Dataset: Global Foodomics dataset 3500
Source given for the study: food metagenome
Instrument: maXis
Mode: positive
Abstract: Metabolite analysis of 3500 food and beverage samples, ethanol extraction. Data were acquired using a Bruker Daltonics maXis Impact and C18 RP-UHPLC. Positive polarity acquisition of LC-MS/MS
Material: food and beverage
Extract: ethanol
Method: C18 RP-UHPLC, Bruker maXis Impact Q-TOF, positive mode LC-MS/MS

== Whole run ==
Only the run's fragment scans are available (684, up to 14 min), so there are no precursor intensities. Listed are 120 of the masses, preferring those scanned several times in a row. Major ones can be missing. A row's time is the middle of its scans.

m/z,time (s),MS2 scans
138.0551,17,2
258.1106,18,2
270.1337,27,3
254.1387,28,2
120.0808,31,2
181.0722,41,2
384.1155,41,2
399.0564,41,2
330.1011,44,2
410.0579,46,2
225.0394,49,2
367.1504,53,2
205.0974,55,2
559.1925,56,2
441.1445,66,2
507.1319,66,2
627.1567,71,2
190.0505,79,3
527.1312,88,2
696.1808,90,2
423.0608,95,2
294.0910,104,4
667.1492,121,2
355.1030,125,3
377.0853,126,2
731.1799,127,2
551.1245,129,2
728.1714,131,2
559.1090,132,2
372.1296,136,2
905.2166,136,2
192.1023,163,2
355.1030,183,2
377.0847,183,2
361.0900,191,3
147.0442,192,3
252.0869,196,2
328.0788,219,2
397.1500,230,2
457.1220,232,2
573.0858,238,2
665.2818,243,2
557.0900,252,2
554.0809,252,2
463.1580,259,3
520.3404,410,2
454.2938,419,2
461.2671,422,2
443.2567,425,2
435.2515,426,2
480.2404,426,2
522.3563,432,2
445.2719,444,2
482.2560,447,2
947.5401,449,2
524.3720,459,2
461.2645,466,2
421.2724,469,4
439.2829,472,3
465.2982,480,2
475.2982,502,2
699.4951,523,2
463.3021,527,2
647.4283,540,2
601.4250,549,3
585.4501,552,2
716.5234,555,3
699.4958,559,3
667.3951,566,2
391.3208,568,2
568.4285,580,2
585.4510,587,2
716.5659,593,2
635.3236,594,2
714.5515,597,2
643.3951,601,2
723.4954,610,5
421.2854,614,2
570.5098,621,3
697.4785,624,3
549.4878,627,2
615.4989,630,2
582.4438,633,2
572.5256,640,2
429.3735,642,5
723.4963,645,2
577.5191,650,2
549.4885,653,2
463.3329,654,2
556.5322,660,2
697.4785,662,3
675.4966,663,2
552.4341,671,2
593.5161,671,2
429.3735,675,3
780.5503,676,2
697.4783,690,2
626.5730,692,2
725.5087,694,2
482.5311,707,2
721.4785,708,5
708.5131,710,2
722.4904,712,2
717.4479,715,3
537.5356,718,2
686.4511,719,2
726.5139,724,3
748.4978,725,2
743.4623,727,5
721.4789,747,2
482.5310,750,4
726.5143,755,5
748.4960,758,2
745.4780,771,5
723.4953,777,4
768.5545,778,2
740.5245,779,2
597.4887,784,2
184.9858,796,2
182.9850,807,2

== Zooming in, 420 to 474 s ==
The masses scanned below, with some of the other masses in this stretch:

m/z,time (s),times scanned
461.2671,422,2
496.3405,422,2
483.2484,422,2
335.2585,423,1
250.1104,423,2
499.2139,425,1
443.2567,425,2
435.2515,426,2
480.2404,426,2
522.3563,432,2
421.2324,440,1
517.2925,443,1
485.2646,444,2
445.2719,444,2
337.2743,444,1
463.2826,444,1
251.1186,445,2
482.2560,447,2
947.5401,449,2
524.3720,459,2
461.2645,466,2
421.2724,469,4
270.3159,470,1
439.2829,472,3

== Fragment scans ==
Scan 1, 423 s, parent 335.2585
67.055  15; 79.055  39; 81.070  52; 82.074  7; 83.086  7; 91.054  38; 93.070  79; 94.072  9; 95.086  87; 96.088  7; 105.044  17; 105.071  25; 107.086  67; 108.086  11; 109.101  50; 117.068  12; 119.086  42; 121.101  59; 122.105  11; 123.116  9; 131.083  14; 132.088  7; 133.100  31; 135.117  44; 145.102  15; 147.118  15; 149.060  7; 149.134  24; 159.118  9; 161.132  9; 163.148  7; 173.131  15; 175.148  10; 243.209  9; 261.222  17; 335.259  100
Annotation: A weak lead: MG 18:3, C21H36O4, [M+H-H2O]+.
Peaks:
  67.055: C5H7+
  79.055: C6H7+
  81.070: C6H9+
  83.086: C6H11+
  91.054: C7H7+
  93.070: C7H9+
  95.086: C7H11+
  107.086: C8H11+
  109.101: C8H13+
  119.086: C9H11+
  121.101: C9H13+
  135.117: C10H15+
  145.102: C11H13+
  149.060: C9H9O2+
  161.132: C12H17+
  163.148: C12H19+
  175.148: C13H19+
  261.222: C18H29O+ loss of C3H6O2
  335.259: C21H35O3+ (precursor)

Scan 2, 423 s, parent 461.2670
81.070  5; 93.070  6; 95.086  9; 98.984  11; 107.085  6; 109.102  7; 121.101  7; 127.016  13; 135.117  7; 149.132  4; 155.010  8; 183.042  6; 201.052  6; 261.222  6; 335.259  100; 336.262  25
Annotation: C23H42O7P+; most likely C23H41O7P as [M+H]+. No structure assigned.
Peaks:
  81.070: C6H9+
  93.070: C7H9+
  95.086: C7H11+
  98.984: H4O4P+
  107.085: C8H11+
  109.102: C8H13+
  121.101: C9H13+
  127.016: C2H8O4P+
  135.117: C10H15+
  149.132: C11H17+
  155.010: C3H8O5P+
  183.042: C5H12O5P+
  201.052: C5H14O6P+
  261.222: C18H29O+
  335.259: C21H35O3+
Candidates for C23H41O7P [M+H]+, with the chance of each:
  CCC=CCC=CCC=CCCCCCCCC(=O)OCC(O)COP(=O)(O)OCC (44%)
  CCC=CCC=CCC=CCCCCCCCC(=O)OC(CO)COP(=O)(O)OCC (in silico) (4%)
  other (52%)

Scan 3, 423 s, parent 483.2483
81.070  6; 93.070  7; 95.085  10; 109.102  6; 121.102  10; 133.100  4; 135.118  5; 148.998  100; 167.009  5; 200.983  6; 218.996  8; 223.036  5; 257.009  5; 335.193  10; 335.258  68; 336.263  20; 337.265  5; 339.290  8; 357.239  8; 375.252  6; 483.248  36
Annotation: Comes out with scan 2, and the two masses fit one molecule, C23H41O7P, as [M+H]+ there and [M+Na]+ here. The ion is then C23H41NaO7P+.
Peaks:
  81.070: C6H9+
  93.070: C7H9+
  95.085: C7H11+
  109.102: C8H13+
  121.102: C9H13+
  135.118: C10H15+
  148.998: C2H7NaO4P+
  167.009: C2H9NaO5P+
  335.258: C21H35O3+
  339.290: C21H39O3+
  483.248: C23H41NaO7P+ (precursor)
Candidates for C23H41O7P [M+Na]+, with the chance of each:
  CCC=CCC=CCC=CCCCCCCCC(=O)OCC(O)COP(=O)(O)OCC (43%)
  CCC=CCC=CCC=CCCCCCCCC(=O)OC(CO)COP(=O)(O)OCC (in silico) (3%)
  other (54%)

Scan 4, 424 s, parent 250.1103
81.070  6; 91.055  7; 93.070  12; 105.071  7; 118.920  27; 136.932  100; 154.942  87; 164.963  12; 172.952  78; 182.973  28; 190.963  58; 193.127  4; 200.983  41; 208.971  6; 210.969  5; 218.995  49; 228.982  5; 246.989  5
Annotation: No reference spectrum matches. No formula scored well. Fragments with one fitting formula: 93.070 C7H9+, 81.070 C6H9+.

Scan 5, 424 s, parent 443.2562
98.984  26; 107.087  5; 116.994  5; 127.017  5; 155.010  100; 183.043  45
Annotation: Appears at about the same time as scan 2, and together they fit one molecule, C23H41O7P, as [M+H]+ there and [M+H-H2O]+ here. That would make the ion C23H40O6P+.
Peaks:
  98.984: H4O4P+
  155.010: C3H8O5P+
  183.043: C5H12O5P+

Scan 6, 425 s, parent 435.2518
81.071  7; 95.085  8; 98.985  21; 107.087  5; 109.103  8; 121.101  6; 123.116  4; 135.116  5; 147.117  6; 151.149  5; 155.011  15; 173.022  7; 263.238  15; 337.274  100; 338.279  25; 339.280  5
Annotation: A weak lead: LPA 18:2, C21H39O7P, [M+H]+.
Peaks:
  81.071: C6H9+
  95.085: C7H11+
  98.985: H4O4P+
  107.087: C8H11+
  121.101: C9H13+
  123.116: C9H15+
  135.116: C10H15+
  147.117: C11H15+
  151.149: C11H19+
  155.011: C3H8O5P+
  173.022: C3H10O6P+
  263.238: C18H31O+
  337.274: C21H37O3+ loss of H3PO4

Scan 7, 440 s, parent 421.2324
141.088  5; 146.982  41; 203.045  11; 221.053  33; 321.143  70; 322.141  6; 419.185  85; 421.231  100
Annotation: C18H39NaO7P+; most likely C18H39O7P as [M+Na]+. No structure assigned.
Peaks:
  141.088: C6H14NaO2+
  146.982: C2H5NaO4P+
  203.045: C6H13NaO4P+
  321.143: C12H27NaO6P+
  421.231: C18H39NaO7P+ (precursor)
Candidates for C18H39O7P [M+Na]+, with the chance of each:
  Tri(butoxyethyl)phosphate, CCCCOCCOP(=O)(OCCOCCCC)OCCOCCCC (16%)
  other (84%)

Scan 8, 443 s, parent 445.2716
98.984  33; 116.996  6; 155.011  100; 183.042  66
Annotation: Best ion formula, uncertain: C23H42O6P+. Another ion of the same compound would help confirm this.
Peaks:
  98.984: H4O4P+
  155.011: C3H8O5P+
  183.042: C5H12O5P+

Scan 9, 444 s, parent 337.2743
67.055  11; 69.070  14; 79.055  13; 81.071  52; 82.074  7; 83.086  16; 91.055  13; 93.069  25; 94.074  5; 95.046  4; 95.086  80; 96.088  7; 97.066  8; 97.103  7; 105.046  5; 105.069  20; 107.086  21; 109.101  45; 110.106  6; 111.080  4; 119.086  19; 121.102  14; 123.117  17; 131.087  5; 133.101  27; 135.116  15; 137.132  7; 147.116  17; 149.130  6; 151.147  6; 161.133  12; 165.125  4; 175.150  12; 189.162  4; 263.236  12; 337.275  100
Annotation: C21H37O3+; most likely C21H38O4 as [M+H-H2O]+. No structure assigned.
Peaks:
  69.070: C5H9+
  79.055: C6H7+
  81.071: C6H9+
  83.086: C6H11+
  91.055: C7H7+
  93.069: C7H9+
  95.086: C7H11+
  97.066: C6H9O+
  105.069: C8H9+
  107.086: C8H11+
  109.101: C8H13+
  111.080: C7H11O+
  119.086: C9H11+
  121.102: C9H13+
  123.117: C9H15+
  131.087: C10H11+
  133.101: C10H13+
  135.116: C10H15+
  147.116: C11H15+
  161.133: C12H17+
  337.275: C21H37O3+ (precursor)

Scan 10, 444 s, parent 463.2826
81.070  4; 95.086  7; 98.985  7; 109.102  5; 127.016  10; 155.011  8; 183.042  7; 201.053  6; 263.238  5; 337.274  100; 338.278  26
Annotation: [M+H]+ of C23H43O7P; a weak lead is CCCCCC=CCC=CCCCCCCCC(=O)OCC(O)COP(=O)(O)OCC or something close to it. Likely class: Glycerophospholipids.
Peaks:
  81.070: C6H9+
  95.086: C7H11+
  98.985: H4O4P+
  109.102: C8H13+
  127.016: C2H8O4P+
  155.011: C3H8O5P+
  183.042: C5H12O5P+
  201.053: C5H14O6P+
  263.238: C18H31O+
  337.274: C21H37O3+
Candidates for C23H43O7P [M+H]+, with the chance of each:
  CCCCCC=CCC=CCCCCCCCC(=O)OCC(O)COP(=O)(O)OCC (41%)
  CCCCCC=CCC=CCCCCCCCC(=O)OC(CO)COP(=O)(O)OCC (in silico) (5%)
  other (54%)

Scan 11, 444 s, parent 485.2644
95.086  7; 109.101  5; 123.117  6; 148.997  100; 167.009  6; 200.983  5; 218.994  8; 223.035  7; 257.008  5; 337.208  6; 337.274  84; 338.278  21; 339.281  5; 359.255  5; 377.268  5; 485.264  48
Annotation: Appears at about the same time as scan 10, and the two masses fit one molecule, C23H43O7P, as [M+H]+ there and [M+Na]+ here. [M+Na]+ of C23H43O7P; a weak lead is CCCCCC=CCC=CCCCCCCCC(=O)OCC(O)COP(=O)(O)OCC or something close to it.
Peaks:
  95.086: C7H11+
  109.101: C8H13+
  123.117: C9H15+
  148.997: C2H7NaO4P+
  167.009: C2H9NaO5P+
  223.035: C5H13NaO6P+
  337.274: C21H37O3+
  359.255: C21H36NaO3+
  377.268: C23H37O4+
  485.264: C23H43NaO7P+ (precursor)
Candidates for C23H43O7P [M+Na]+, with the chance of each:
  CCCCCC=CCC=CCCCCCCCC(=O)OCC(O)COP(=O)(O)OCC (35%)
  CCCCCC=CCC=CCCCCCCCC(=O)OCC(O)COP(=O)(OC)OC (in silico) (7%)
  other (58%)

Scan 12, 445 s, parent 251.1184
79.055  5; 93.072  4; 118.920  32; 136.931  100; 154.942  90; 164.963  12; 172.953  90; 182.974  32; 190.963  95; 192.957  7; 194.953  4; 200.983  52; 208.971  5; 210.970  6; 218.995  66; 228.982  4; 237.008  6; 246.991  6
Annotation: Reads as inorganic or metal-containing ion.

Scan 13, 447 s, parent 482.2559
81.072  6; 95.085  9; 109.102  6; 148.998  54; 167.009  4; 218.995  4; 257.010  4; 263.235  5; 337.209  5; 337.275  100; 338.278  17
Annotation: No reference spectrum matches. No formula scored well. Fragments with one fitting formula: 109.102 C8H13+, 95.085 C7H11+.

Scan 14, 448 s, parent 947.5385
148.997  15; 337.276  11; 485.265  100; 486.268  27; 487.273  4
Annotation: Elutes with scan 10, and together they fit one molecule, C23H43O7P, as [M+H]+ there and [2M+Na]+ here. So this ion is probably C46H86NaO14P2+.
Peaks:
  148.997: C2H7NaO4P+

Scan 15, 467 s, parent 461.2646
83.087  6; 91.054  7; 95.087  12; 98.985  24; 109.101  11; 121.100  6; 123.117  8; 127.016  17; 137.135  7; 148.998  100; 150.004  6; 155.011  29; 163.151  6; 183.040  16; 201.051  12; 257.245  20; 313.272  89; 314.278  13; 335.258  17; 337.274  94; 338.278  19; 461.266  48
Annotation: Ion formula C21H43NaO7P+; adduct and structure open. This scan alone may not settle the call.

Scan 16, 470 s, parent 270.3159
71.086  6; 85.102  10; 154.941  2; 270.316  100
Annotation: Ion formula C18H40N+; adduct and structure open. Likely class: Organonitrogen compounds.
Peaks:
  71.086: C5H11+
  85.102: C6H13+
  270.316: C18H40N+ (precursor)

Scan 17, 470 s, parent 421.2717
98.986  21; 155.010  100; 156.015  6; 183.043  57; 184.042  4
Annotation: Ion formula C21H42O6P+; adduct and structure open. Another ion of the same compound would help confirm this.
Peaks:
  155.010: C3H8O5P+
  183.043: C5H12O5P+

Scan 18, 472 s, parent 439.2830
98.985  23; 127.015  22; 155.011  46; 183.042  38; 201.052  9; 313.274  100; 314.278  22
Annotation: [M+H]+ of C21H43O7P; a weak lead is CCCCCCCCCCCCCCCC(=O)OCC(O)COP(=O)(O)OCC or something close to it. Likely class: Glycerophospholipids.
Peaks:
  98.985: H4O4P+
  127.015: C2H8O4P+
  155.011: C3H8O5P+
  183.042: C5H12O5P+
  201.052: C5H14O6P+
  313.274: C19H37O3+

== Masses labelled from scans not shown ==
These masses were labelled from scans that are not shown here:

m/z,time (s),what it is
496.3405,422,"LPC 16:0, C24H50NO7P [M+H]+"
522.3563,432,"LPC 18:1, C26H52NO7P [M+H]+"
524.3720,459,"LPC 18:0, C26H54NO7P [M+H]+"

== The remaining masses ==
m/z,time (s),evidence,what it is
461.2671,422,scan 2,probably C23H41O7P [M+H]+
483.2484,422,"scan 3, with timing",probably [M+Na]+ of the molecule that gives 461.2671 (C23H41O7P)
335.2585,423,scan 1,"tentatively MG 18:3, C21H36O4 [M+H-H2O]+"
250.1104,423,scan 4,unknown
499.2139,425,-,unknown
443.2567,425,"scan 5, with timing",probably [M+H-H2O]+ of the molecule that gives 461.2671 (C23H41O7P)
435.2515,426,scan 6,"tentatively LPA 18:2, C21H39O7P [M+H]+"
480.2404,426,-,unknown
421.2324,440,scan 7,probably C18H39O7P [M+Na]+
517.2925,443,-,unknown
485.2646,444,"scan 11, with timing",probably [M+Na]+ of the molecule that gives 463.2826 (tentatively CCCCCC=CCC=CCCCCCCCC(=O)OCC(O)COP(=O)(O)OCC or an isomer)
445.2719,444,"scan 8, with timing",probably [M+H-H2O]+ of the molecule that gives 463.2826 (tentatively CCCCCC=CCC=CCCCCCCCC(=O)OCC(O)COP(=O)(O)OCC or an isomer)
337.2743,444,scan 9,probably C21H38O4 [M+H-H2O]+
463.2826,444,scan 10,"tentatively CCCCCC=CCC=CCCCCCCCC(=O)OCC(O)COP(=O)(O)OCC or an isomer, C23H43O7P [M+H]+"
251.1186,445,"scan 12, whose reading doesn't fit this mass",unknown
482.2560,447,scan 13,unknown
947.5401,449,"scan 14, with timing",probably [2M+Na]+ of the molecule that gives 463.2826 (tentatively CCCCCC=CCC=CCCCCCCCC(=O)OCC(O)COP(=O)(O)OCC or an isomer)
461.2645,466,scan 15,probably C21H43NaO7P+
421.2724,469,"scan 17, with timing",probably [M+H-H2O]+ of the molecule that gives 439.2829 (tentatively CCCCCCCCCCCCCCCC(=O)OCC(O)COP(=O)(O)OCC or an isomer)
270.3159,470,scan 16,C18H40N+
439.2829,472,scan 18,"tentatively CCCCCCCCCCCCCCCC(=O)OCC(O)COP(=O)(O)OCC or an isomer, C21H43O7P [M+H]+"

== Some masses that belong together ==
- At 422 s, 3 masses probably come from one molecule, C23H41O7P: 461.2671 [M+H]+, 483.2484 [M+Na]+ and 443.2567 [M+H-H2O]+.
- At 444 s, 4 masses probably come from one molecule, tentatively CCCCCC=CCC=CCCCCCCCC(=O)OCC(O)COP(=O)(O)OCC or an isomer (C23H43O7P): 463.2826 [M+H]+, 485.2646 [M+Na]+, 445.2719 [M+H-H2O]+ and 947.5401 [2M+Na]+.
- At 472 s, 2 masses probably come from one molecule, tentatively CCCCCCCCCCCCCCCC(=O)OCC(O)COP(=O)(O)OCC or an isomer (C21H43O7P): 439.2829 [M+H]+ and 421.2724 [M+H-H2O]+.